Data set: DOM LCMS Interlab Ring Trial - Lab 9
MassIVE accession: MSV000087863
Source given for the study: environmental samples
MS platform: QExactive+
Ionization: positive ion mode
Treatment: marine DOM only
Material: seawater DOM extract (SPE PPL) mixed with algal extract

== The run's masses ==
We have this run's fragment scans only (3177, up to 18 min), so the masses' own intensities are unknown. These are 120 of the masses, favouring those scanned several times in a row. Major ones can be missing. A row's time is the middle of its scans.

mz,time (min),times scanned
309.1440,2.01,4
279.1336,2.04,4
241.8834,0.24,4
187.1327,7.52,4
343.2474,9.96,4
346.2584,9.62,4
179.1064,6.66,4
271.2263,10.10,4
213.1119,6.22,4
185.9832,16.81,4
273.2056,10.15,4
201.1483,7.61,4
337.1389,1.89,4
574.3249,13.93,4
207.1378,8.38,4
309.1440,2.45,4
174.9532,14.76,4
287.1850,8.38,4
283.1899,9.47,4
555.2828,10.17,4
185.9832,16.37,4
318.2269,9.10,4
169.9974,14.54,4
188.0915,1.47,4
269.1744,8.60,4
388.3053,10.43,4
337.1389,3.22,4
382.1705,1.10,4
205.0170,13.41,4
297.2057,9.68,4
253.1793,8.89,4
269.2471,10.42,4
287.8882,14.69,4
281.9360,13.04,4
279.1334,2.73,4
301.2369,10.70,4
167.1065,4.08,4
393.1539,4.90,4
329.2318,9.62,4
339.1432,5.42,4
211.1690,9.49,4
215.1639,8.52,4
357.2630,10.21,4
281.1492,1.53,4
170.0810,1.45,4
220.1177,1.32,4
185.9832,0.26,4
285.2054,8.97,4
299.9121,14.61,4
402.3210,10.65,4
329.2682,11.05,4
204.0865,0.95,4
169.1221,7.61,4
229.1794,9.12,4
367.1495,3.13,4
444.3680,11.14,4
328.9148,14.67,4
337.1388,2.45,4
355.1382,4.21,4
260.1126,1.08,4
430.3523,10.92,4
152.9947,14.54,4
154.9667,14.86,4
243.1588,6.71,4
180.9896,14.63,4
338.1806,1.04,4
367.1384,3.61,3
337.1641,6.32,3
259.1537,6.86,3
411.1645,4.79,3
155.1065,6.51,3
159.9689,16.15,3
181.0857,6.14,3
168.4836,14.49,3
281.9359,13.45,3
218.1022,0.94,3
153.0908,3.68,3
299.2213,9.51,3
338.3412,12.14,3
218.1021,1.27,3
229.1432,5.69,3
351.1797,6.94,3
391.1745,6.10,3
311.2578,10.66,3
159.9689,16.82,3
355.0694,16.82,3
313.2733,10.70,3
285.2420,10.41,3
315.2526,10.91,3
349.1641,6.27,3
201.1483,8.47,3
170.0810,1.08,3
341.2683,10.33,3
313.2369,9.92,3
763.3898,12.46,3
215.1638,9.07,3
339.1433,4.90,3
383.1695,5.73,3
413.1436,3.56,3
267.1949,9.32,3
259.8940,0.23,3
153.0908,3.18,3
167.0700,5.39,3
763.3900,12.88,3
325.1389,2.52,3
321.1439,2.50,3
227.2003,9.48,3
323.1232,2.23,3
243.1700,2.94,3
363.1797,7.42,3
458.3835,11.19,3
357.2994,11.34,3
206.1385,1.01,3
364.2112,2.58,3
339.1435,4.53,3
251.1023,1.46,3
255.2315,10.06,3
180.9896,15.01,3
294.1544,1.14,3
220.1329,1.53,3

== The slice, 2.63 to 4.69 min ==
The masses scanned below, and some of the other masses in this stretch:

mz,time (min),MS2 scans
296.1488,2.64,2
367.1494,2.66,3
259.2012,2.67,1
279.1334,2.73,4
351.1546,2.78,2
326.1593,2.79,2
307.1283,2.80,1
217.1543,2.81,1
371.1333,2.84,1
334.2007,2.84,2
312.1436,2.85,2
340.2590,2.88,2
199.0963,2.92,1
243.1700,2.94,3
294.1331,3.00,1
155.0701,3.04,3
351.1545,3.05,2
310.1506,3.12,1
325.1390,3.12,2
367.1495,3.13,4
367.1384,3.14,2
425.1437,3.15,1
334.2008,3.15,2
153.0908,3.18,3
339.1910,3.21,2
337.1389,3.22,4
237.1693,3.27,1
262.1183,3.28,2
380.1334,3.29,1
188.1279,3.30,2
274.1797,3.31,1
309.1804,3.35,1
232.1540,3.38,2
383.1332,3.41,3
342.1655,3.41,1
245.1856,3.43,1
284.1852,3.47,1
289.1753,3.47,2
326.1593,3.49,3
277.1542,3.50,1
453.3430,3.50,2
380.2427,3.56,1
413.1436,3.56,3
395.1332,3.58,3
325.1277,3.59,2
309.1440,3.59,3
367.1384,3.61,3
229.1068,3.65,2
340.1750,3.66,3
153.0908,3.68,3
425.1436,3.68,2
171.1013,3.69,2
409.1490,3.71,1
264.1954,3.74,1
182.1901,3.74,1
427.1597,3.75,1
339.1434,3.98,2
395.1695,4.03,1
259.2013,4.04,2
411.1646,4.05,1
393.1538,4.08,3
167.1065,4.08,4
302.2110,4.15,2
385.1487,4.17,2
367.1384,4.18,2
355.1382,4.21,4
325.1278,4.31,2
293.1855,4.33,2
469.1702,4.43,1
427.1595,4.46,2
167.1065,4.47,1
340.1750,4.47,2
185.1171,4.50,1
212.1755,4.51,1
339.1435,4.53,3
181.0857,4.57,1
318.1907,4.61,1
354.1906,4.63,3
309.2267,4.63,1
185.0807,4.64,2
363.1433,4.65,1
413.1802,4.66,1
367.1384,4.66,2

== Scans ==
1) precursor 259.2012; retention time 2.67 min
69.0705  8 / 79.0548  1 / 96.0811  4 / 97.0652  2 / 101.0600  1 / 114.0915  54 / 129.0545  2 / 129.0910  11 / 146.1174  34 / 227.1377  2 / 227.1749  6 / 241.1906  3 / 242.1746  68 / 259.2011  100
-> C13H27N2O3+; most likely C13H26N2O3 as [M+H]+. No structure assigned. Confidence 0.98.
Possible structures for C13H26N2O3 [M+H]+ (probability): 21% methyl 6-(6-aminohexanoylamino)hexanoate, COC(=O)CCCCCNC(=O)CCCCCN (in silico) | 79% not listed
Annotated peaks: 69.0705 C5H9+ | 96.0811 C6H10N+ | 114.0915 C6H12NO+ | 129.0910 C7H13O2+ | 146.1174 C7H16NO2+ | 259.2011 C13H27N2O3+ (precursor)

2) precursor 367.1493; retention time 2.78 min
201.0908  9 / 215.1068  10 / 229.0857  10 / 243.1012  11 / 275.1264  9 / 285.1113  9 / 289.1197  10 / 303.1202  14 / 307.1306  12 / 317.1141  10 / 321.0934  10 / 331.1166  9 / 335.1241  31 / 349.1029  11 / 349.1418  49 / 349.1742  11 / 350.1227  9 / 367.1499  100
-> Best ion formula, uncertain: C17H23N2O7+. Confidence 0.75.
Annotated peaks: 201.0908 C13H13O2+ | 215.1068 C14H15O2+ | 229.0857 C14H13O3+ | 243.1012 C15H15O3+ | 289.1197 C15H17N2O4+ | 303.1202 C12H19N2O7+ | 307.1306 C15H19N2O5+ | 317.1141 C16H17N2O5+ | 335.1241 C16H19N2O6+ | 367.1499 C17H23N2O7+ (precursor)

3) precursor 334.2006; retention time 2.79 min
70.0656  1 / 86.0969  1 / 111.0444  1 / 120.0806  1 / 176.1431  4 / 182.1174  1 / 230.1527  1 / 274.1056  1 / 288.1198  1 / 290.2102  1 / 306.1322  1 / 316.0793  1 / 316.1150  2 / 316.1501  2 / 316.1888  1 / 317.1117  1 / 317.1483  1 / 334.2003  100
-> C19H28NO4+; most likely C19H27NO4 as [M+H]+. No structure assigned.

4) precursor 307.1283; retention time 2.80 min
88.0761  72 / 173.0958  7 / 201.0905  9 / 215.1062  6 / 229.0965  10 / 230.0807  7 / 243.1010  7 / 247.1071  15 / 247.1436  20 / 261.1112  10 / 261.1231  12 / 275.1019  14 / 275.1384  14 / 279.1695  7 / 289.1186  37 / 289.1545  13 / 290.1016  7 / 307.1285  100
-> The ion is C15H19N2O5+. A better scan would help confirm this. Confidence 0.95.
Annotated peaks: 88.0761 C4H10NO+ | 173.0958 C12H13O+ | 201.0905 C13H13O2+ | 215.1062 C14H15O2+ | 230.0807 C13H12NO3+ | 261.1231 C14H17N2O3+ | 289.1186 C15H17N2O4+ | 307.1285 C15H19N2O5+ (precursor)

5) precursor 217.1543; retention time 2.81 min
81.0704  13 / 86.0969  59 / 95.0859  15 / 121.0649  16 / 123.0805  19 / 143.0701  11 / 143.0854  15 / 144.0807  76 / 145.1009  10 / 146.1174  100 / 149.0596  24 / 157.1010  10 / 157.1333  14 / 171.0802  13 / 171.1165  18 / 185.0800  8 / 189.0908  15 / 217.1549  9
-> C10H21N2O3+; most likely C10H20N2O3 as [M+H]+. No structure assigned. A better scan would help confirm this. Confidence 0.92.
Annotated peaks: 81.0704 C6H9+ | 86.0969 C5H12N+ | 95.0859 C7H11+ | 121.0649 C8H9O+ | 123.0805 C8H11O+ | 143.0701 C7H11O3+ | 146.1174 C7H16NO2+ | 157.1333 C8H17N2O+ | 217.1549 C10H21N2O3+ (precursor)

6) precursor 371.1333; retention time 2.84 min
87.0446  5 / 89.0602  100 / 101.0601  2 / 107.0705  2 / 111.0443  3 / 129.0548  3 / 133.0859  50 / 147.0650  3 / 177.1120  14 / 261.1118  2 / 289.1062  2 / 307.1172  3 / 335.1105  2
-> Best ion formula, uncertain: C17H23O9+. This spectrum alone may not be enough to confirm it. Confidence 0.68.
Annotated peaks: 87.0446 C4H7O2+ | 89.0602 C4H9O2+ | 133.0859 C6H13O3+ | 177.1120 C8H17O4+

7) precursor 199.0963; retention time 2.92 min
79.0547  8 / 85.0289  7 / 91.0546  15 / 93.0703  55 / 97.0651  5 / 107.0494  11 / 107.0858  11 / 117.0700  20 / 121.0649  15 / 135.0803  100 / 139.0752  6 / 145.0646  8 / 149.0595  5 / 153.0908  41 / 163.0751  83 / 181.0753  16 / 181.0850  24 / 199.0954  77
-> Mass differences fit 2 H2O to 163.0751, CH2O2 to 153.0908, CH2O2 + H2O to 135.0803. Ranked ion formulas (unconfirmed): C10H15O4+ 0.92. The first would be C10H14O4 as [M+H]+. Assuming C10H15O4+: fragments: 163.0751 C10H11O2+, 153.0908 C9H13O2+, 149.0595 C9H9O2+, 145.0646 C10H9O+, 139.0752 C8H11O2+, 135.0803 C9H11O+, 121.0649 C8H9O+, 117.0700 C9H9+, 107.0858 C8H11+, 107.0494 C7H7O+, 97.0651 C6H9O+, 93.0703 C7H9+, 91.0546 C7H7+, 85.0289 C4H5O2+, 79.0547 C6H7+.

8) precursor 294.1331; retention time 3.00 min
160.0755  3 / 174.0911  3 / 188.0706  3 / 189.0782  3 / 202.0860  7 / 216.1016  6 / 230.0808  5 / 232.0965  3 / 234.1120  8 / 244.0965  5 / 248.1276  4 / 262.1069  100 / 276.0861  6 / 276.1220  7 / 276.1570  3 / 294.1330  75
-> The ion is C15H20NO5+.

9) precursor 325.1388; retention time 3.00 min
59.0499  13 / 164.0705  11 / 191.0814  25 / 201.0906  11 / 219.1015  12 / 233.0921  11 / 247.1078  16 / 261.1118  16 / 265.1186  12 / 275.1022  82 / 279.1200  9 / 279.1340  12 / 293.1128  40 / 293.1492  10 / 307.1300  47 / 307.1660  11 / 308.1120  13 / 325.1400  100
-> The ion is C15H21N2O6+. Confidence 1.00.
Annotated peaks: 59.0499 C3H7O+ | 164.0705 C9H10NO2+ | 191.0814 C10H11N2O2+ | 201.0906 C13H13O2+ | 219.1015 C13H15O3+ | 233.0921 C12H13N2O3+ | 247.1078 C13H15N2O3+ | 265.1186 C13H17N2O4+ | 279.1340 C14H19N2O4+ | 307.1300 C15H19N2O5+ | 325.1400 C15H21N2O6+ (precursor)

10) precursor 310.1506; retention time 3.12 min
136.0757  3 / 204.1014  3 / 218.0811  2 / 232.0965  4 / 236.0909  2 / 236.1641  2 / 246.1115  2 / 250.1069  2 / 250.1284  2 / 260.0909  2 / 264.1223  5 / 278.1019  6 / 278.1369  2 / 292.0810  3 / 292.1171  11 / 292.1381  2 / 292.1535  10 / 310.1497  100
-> Reads as calcium adduct ion (CaC15H28NOS+). Confidence 0.64.

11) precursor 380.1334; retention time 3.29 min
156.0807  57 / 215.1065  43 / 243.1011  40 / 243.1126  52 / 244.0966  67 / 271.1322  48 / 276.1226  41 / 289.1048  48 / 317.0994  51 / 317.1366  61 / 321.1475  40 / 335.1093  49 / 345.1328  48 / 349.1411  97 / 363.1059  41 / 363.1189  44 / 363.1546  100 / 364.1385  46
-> Best ion formula, uncertain: C18H22NO8+.

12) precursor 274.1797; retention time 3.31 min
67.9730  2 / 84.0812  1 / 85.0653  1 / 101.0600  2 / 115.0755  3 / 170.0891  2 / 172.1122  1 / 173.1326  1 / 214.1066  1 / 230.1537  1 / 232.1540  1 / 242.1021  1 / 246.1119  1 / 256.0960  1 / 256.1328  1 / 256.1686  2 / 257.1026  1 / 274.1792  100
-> C17H24NO2+; most likely C17H23NO2 as [M+H]+. No structure assigned.

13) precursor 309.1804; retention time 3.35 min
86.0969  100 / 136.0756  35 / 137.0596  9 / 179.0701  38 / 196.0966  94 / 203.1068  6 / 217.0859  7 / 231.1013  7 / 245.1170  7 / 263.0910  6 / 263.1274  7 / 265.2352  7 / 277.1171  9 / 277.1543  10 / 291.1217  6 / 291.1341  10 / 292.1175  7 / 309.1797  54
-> Mass differences fit CH4O to 277.1543. Small ions: 136.0756 C8H10NO+, 86.0969 C5H12N+.

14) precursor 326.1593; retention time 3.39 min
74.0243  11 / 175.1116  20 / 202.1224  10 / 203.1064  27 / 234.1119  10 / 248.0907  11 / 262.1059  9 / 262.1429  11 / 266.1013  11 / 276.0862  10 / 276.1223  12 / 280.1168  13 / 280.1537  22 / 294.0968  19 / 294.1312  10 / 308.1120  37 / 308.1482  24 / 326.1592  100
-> The ion is C16H24NO6+. A better scan would help confirm this.

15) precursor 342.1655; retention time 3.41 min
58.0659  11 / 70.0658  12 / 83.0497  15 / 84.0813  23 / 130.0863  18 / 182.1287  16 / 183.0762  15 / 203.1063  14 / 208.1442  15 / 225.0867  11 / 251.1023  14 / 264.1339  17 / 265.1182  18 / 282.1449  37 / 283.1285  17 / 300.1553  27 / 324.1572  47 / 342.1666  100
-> C15H24N3O6+; most likely C15H23N3O6 as [M+H]+. No structure assigned. Confidence 0.92.
Annotated peaks: 58.0659 C3H8N+ | 70.0658 C4H8N+ | 83.0497 C5H7O+ | 84.0813 C5H10N+ | 130.0863 C6H12NO2+ | 182.1287 C9H16N3O+ | 183.0762 C8H11N2O3+ | 203.1063 C13H15O2+ | 208.1442 C11H18N3O+ | 225.0867 C10H13N2O4+ | 251.1023 C12H15N2O4+ | 265.1182 C13H17N2O4+ | 282.1449 C13H20N3O4+ | 283.1285 C13H19N2O5+ | 300.1553 C13H22N3O5+ | 342.1666 C15H24N3O6+ (precursor)

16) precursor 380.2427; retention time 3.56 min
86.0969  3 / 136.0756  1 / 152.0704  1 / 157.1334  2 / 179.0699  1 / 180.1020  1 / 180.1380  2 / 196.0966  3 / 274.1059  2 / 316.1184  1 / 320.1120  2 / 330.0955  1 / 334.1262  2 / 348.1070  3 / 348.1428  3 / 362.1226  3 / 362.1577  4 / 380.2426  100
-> Small ions: 136.0756 C8H10NO+, 86.0969 C5H12N+.

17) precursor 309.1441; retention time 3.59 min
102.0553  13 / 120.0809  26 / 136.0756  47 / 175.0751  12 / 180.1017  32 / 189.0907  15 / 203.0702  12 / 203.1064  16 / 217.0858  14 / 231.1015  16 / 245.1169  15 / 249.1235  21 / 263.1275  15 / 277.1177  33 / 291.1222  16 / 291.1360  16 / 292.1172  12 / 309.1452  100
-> C15H21N2O5+; most likely C15H20N2O5 as [M+H]+. No structure assigned. Confidence 0.95. Class: Carboxylic acids and derivatives.
Possible structures for C15H20N2O5 [M+H]+ (probability): 53% COC(=O)CC(N)C(=O)NC(Cc1ccccc1)C(=O)OC | 47% not listed
Annotated peaks: 102.0553 C4H8NO2+ | 120.0809 C8H10N+ | 136.0756 C8H10NO+ | 175.0751 C11H11O2+ | 180.1017 C10H14NO2+ | 189.0907 C12H13O2+ | 203.0702 C12H11O3+ | 203.1064 C13H15O2+ | 217.0858 C13H13O3+ | 231.1015 C14H15O3+ | 249.1235 C13H17N2O3+ | 309.1452 C15H21N2O5+ (precursor)

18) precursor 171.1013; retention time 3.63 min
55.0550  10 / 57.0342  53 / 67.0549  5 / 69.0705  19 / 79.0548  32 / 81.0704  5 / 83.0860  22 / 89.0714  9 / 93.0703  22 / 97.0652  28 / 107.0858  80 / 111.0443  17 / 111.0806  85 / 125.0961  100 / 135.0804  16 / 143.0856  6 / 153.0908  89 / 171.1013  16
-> C9H15O3+; most likely C9H14O3 as [M+H]+. No structure assigned. Confidence 0.91.
Annotated peaks: 55.0550 C4H7+ | 57.0342 C3H5O+ | 67.0549 C5H7+ | 69.0705 C5H9+ | 79.0548 C6H7+ | 81.0704 C6H9+ | 83.0860 C6H11+ | 93.0703 C7H9+ | 97.0652 C6H9O+ | 107.0858 C8H11+ | 111.0443 C6H7O2+ | 111.0806 C7H11O+ | 125.0961 C8H13O+ | 135.0804 C9H11O+ | 153.0908 C9H13O2+ | 171.1013 C9H15O3+ (precursor)

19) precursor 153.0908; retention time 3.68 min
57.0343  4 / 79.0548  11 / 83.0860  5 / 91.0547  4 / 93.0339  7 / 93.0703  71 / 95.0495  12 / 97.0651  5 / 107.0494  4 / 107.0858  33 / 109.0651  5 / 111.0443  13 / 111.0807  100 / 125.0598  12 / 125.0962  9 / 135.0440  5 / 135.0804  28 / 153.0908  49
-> Appears at about the same time as scan 18, and together they fit one molecule, C9H14O3, as [M+H]+ there and [M+H-H2O]+ here. That would make the ion C9H13O2+.
Annotated peaks: 57.0343 C3H5O+ | 79.0548 C6H7+ | 83.0860 C6H11+ | 91.0547 C7H7+ | 93.0339 C6H5O+ | 93.0703 C7H9+ | 95.0495 C6H7O+ | 97.0651 C6H9O+ | 107.0494 C7H7O+ | 107.0858 C8H11+ | 109.0651 C7H9O+ | 111.0443 C6H7O2+ | 111.0807 C7H11O+ | 125.0598 C7H9O2+ | 125.0962 C8H13O+ | 135.0804 C9H11O+ | 153.0908 C9H13O2+ (precursor)

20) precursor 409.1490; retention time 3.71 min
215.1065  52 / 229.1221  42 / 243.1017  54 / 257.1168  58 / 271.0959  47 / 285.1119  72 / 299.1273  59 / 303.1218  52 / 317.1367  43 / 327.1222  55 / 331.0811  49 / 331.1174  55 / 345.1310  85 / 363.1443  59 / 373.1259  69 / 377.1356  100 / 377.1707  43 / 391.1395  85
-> C20H25O9+; most likely C20H24O9 as [M+H]+. No structure assigned.

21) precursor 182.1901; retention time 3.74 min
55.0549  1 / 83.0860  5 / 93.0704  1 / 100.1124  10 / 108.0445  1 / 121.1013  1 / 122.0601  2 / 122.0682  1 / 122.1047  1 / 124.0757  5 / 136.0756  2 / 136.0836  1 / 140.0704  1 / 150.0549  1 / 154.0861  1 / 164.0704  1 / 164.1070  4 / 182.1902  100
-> The ion is C12H24N+.

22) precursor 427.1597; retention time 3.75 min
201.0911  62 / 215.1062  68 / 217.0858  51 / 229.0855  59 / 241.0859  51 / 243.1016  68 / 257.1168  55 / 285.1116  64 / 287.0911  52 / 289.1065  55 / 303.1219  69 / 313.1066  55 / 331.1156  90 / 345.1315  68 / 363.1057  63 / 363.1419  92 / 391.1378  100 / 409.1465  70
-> Best ion formula, uncertain: C20H27O10+.

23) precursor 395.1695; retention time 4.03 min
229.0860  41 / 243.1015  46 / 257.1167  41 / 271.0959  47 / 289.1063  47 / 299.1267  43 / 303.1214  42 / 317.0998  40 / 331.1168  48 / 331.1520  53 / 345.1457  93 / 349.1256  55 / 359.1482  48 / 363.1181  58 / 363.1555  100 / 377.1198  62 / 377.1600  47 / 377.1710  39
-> C20H27O8+; most likely C20H26O8 as [M+H]+. No structure assigned.

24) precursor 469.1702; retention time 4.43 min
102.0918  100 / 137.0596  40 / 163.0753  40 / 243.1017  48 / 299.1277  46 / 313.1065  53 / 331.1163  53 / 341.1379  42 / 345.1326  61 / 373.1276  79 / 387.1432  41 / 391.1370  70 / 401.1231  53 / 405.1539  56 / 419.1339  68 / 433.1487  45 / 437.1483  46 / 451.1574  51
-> Best ion formula, uncertain: C22H29O11+.

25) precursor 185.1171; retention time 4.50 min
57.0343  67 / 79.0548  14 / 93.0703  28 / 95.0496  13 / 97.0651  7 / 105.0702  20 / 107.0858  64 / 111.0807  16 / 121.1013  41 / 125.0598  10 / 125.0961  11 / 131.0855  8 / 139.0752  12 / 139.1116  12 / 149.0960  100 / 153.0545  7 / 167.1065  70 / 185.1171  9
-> C10H17O3+; most likely C10H16O3 as [M+H]+. No structure assigned. Confidence 0.82.
Annotated peaks: 57.0343 C3H5O+ | 79.0548 C6H7+ | 93.0703 C7H9+ | 95.0496 C6H7O+ | 97.0651 C6H9O+ | 105.0702 C8H9+ | 107.0858 C8H11+ | 111.0807 C7H11O+ | 121.1013 C9H13+ | 125.0598 C7H9O2+ | 125.0961 C8H13O+ | 131.0855 C10H11+ | 139.0752 C8H11O2+ | 139.1116 C9H15O+ | 149.0960 C10H13O+ | 167.1065 C10H15O2+ | 185.1171 C10H17O3+ (precursor)

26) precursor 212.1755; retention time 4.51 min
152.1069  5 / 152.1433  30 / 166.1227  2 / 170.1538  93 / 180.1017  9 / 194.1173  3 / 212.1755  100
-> C11H22N3O+; most likely C11H21N3O as [M+H]+. No structure assigned. Confidence 0.80.
Annotated peaks: 152.1069 C9H14NO+ | 152.1433 C10H18N+ | 170.1538 C10H20NO+ | 212.1755 C11H22N3O+ (precursor)

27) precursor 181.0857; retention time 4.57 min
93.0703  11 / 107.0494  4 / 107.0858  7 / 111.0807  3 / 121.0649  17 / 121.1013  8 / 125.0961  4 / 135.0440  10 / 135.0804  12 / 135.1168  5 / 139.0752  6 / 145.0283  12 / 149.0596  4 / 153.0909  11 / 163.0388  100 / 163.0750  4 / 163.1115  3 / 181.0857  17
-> The ion is C10H13O3+. Much of the strong signal is not assigned to this ion.

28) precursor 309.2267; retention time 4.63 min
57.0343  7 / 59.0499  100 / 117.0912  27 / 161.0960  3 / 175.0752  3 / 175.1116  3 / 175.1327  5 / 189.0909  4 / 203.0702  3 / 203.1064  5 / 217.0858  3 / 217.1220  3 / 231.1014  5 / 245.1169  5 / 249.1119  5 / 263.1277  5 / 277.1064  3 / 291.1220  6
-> C15H33O6+; most likely C15H32O6 as [M+H]+. No structure assigned. A better scan would help confirm this. Confidence 0.86.
Annotated peaks: 57.0343 C3H5O+ | 59.0499 C3H7O+ | 117.0912 C6H13O2+ | 175.1327 C9H19O3+

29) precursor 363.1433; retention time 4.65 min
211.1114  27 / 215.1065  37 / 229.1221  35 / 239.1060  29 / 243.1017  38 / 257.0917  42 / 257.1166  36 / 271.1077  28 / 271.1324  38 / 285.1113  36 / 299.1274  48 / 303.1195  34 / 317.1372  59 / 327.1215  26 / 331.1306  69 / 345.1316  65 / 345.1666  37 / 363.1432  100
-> The ion is C19H23O7+. May be an in-source fragment.

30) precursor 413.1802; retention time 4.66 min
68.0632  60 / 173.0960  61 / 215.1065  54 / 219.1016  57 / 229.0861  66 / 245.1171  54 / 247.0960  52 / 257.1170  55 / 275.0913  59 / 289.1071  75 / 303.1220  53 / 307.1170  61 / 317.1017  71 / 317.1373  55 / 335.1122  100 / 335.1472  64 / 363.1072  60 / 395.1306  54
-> C20H29O9+; most likely C20H28O9 as [M+H]+. No structure assigned.

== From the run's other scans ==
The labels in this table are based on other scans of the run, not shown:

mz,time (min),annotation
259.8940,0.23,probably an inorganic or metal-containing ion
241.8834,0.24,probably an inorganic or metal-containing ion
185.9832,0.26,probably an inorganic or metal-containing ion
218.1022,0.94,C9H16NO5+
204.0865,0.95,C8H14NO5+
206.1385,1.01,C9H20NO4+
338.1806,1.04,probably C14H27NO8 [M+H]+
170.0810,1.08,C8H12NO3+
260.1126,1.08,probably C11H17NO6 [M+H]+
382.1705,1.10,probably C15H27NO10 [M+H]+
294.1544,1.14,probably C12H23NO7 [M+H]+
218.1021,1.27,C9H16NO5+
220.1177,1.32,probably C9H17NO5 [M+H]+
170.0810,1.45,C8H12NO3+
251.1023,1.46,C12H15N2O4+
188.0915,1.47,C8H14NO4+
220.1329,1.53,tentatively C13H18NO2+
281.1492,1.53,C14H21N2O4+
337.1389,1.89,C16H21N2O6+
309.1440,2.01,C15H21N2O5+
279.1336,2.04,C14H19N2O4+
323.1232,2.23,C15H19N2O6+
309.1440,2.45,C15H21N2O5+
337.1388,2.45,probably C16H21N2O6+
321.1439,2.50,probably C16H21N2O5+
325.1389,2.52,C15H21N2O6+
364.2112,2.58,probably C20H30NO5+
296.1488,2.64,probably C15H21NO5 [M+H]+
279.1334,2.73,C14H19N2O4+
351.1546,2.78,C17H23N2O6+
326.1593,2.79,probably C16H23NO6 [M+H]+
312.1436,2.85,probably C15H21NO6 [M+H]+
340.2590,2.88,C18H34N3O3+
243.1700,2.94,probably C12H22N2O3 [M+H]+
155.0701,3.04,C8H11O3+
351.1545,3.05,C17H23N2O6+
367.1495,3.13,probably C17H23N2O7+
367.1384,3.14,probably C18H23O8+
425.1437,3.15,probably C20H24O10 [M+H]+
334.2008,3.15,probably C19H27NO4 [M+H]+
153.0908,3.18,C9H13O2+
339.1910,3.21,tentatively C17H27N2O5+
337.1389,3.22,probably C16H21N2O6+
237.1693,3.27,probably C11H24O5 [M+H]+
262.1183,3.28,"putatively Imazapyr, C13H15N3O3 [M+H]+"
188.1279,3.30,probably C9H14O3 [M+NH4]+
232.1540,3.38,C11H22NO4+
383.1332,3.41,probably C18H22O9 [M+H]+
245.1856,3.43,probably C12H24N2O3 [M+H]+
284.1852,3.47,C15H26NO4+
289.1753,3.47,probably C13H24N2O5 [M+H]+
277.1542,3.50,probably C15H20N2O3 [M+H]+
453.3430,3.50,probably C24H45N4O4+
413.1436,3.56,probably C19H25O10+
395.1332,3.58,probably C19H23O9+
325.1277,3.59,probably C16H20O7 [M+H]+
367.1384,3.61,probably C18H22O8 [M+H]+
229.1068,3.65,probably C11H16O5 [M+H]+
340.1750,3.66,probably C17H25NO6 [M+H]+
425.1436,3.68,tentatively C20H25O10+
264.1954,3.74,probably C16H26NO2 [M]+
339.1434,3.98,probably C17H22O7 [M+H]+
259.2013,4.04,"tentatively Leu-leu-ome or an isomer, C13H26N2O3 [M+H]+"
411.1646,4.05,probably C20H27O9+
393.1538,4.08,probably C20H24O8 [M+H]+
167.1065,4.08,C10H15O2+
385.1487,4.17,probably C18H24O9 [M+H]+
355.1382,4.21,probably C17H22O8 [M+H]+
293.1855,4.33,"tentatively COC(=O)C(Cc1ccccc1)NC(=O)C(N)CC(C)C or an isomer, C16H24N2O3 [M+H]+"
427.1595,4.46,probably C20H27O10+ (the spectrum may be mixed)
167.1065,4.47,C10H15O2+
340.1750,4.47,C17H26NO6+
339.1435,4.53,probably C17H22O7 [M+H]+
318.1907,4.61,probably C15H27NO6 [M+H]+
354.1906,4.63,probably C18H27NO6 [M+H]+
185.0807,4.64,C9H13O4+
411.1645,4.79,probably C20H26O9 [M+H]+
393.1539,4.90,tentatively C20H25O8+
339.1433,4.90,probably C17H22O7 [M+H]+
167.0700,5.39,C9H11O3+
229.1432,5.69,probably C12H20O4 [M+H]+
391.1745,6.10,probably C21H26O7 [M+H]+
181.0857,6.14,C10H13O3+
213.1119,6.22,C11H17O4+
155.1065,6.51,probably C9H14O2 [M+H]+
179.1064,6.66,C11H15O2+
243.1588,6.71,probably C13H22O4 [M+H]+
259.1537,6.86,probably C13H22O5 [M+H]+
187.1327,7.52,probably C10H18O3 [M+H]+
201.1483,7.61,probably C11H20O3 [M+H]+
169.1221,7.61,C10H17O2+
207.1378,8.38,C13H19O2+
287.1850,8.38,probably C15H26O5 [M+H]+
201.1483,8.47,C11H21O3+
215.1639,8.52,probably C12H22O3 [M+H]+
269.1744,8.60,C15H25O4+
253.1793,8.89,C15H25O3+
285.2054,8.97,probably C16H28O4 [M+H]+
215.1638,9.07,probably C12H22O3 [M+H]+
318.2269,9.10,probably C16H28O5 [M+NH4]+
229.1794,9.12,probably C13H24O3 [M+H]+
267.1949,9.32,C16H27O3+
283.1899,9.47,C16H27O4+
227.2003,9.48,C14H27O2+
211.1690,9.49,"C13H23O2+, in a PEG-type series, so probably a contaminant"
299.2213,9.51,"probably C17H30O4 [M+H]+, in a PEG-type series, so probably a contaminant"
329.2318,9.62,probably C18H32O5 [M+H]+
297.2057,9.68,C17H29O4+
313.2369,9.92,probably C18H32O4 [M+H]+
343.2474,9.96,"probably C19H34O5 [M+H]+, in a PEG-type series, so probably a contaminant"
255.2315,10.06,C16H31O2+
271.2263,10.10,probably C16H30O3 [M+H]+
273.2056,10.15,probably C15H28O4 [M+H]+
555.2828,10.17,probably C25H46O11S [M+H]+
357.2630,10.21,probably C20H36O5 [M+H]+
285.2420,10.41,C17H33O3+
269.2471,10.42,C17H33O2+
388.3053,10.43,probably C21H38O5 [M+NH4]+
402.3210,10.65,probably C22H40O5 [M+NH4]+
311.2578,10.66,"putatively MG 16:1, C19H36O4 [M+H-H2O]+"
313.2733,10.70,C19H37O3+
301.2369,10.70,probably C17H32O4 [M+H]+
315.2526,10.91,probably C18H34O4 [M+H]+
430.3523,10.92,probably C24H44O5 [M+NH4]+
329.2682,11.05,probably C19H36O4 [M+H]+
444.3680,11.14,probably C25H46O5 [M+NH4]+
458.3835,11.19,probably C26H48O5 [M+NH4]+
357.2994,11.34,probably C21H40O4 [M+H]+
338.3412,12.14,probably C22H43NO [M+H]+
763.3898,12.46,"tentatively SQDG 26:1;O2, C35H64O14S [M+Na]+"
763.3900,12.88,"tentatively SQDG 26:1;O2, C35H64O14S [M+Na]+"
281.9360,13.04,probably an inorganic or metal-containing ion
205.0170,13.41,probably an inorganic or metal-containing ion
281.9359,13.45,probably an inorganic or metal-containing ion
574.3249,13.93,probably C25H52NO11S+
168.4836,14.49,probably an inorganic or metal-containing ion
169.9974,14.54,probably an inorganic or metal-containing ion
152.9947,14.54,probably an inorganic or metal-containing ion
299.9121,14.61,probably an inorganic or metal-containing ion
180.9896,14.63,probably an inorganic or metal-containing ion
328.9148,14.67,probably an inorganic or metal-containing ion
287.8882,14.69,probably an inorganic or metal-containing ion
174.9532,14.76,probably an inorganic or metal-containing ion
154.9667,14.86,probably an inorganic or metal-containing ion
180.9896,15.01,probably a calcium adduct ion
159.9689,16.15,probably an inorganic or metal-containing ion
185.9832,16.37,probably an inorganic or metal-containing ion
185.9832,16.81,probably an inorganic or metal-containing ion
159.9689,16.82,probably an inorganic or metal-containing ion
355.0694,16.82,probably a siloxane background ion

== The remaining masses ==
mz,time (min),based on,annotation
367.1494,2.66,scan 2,tentatively C17H23N2O7+
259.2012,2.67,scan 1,probably C13H26N2O3 [M+H]+
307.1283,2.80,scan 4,probably C15H19N2O5+
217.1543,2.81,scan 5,probably C10H20N2O3 [M+H]+
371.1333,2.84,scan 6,tentatively C17H23O9+
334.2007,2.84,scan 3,probably C19H27NO4 [M+H]+
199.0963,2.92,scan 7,unknown
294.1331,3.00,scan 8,probably C15H20NO5+
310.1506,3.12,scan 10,probably a calcium adduct ion
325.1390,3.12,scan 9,C15H21N2O6+
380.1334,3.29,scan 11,tentatively C18H22NO8+
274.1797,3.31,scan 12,probably C17H23NO2 [M+H]+
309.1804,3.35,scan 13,unknown
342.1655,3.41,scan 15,probably C15H23N3O6 [M+H]+
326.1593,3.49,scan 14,probably C16H24NO6+
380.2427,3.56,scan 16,unknown
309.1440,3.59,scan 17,probably C15H20N2O5 [M+H]+
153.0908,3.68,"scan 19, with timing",probably [M+H-H2O]+ of the molecule that gives 171.1013 (C9H14O3)
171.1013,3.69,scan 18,probably C9H14O3 [M+H]+
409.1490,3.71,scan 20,probably C20H24O9 [M+H]+
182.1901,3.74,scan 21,probably C12H24N+
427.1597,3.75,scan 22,tentatively C20H27O10+
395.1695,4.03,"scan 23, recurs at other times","probably C20H26O8 [M+H]+ (perhaps background, or a peak's tail)"
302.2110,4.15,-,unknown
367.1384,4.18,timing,probably [M+H-H2O]+ of the molecule that gives 385.1487 (C18H24O9)
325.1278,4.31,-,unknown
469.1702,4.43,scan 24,tentatively C22H29O11+
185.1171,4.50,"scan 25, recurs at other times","probably C10H16O3 [M+H]+ (perhaps background, or a peak's tail)"
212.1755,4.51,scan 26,probably C11H21N3O [M+H]+
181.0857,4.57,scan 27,probably C10H13O3+ (the spectrum may be mixed)
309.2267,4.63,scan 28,probably C15H32O6 [M+H]+
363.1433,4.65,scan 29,probably C19H23O7+
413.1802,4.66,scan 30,probably C20H28O9 [M+H]+
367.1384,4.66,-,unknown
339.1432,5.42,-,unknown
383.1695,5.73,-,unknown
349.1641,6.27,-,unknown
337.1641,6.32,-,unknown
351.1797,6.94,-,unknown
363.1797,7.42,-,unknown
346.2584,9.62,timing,probably [M+NH4]+ of the molecule that gives 329.2318 (C18H32O5)
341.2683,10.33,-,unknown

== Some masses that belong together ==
- At 3.69 min, 2 masses probably come from one molecule, C9H14O3: 171.1013 [M+H]+ and 153.0908 [M+H-H2O]+.
- At 4.17 min, 2 masses probably come from one molecule, C18H24O9: 385.1487 [M+H]+ and 367.1384 [M+H-H2O]+.
- At 9.62 min, 2 masses probably come from one molecule, C18H32O5: 329.2318 [M+H]+ and 346.2584 [M+NH4]+.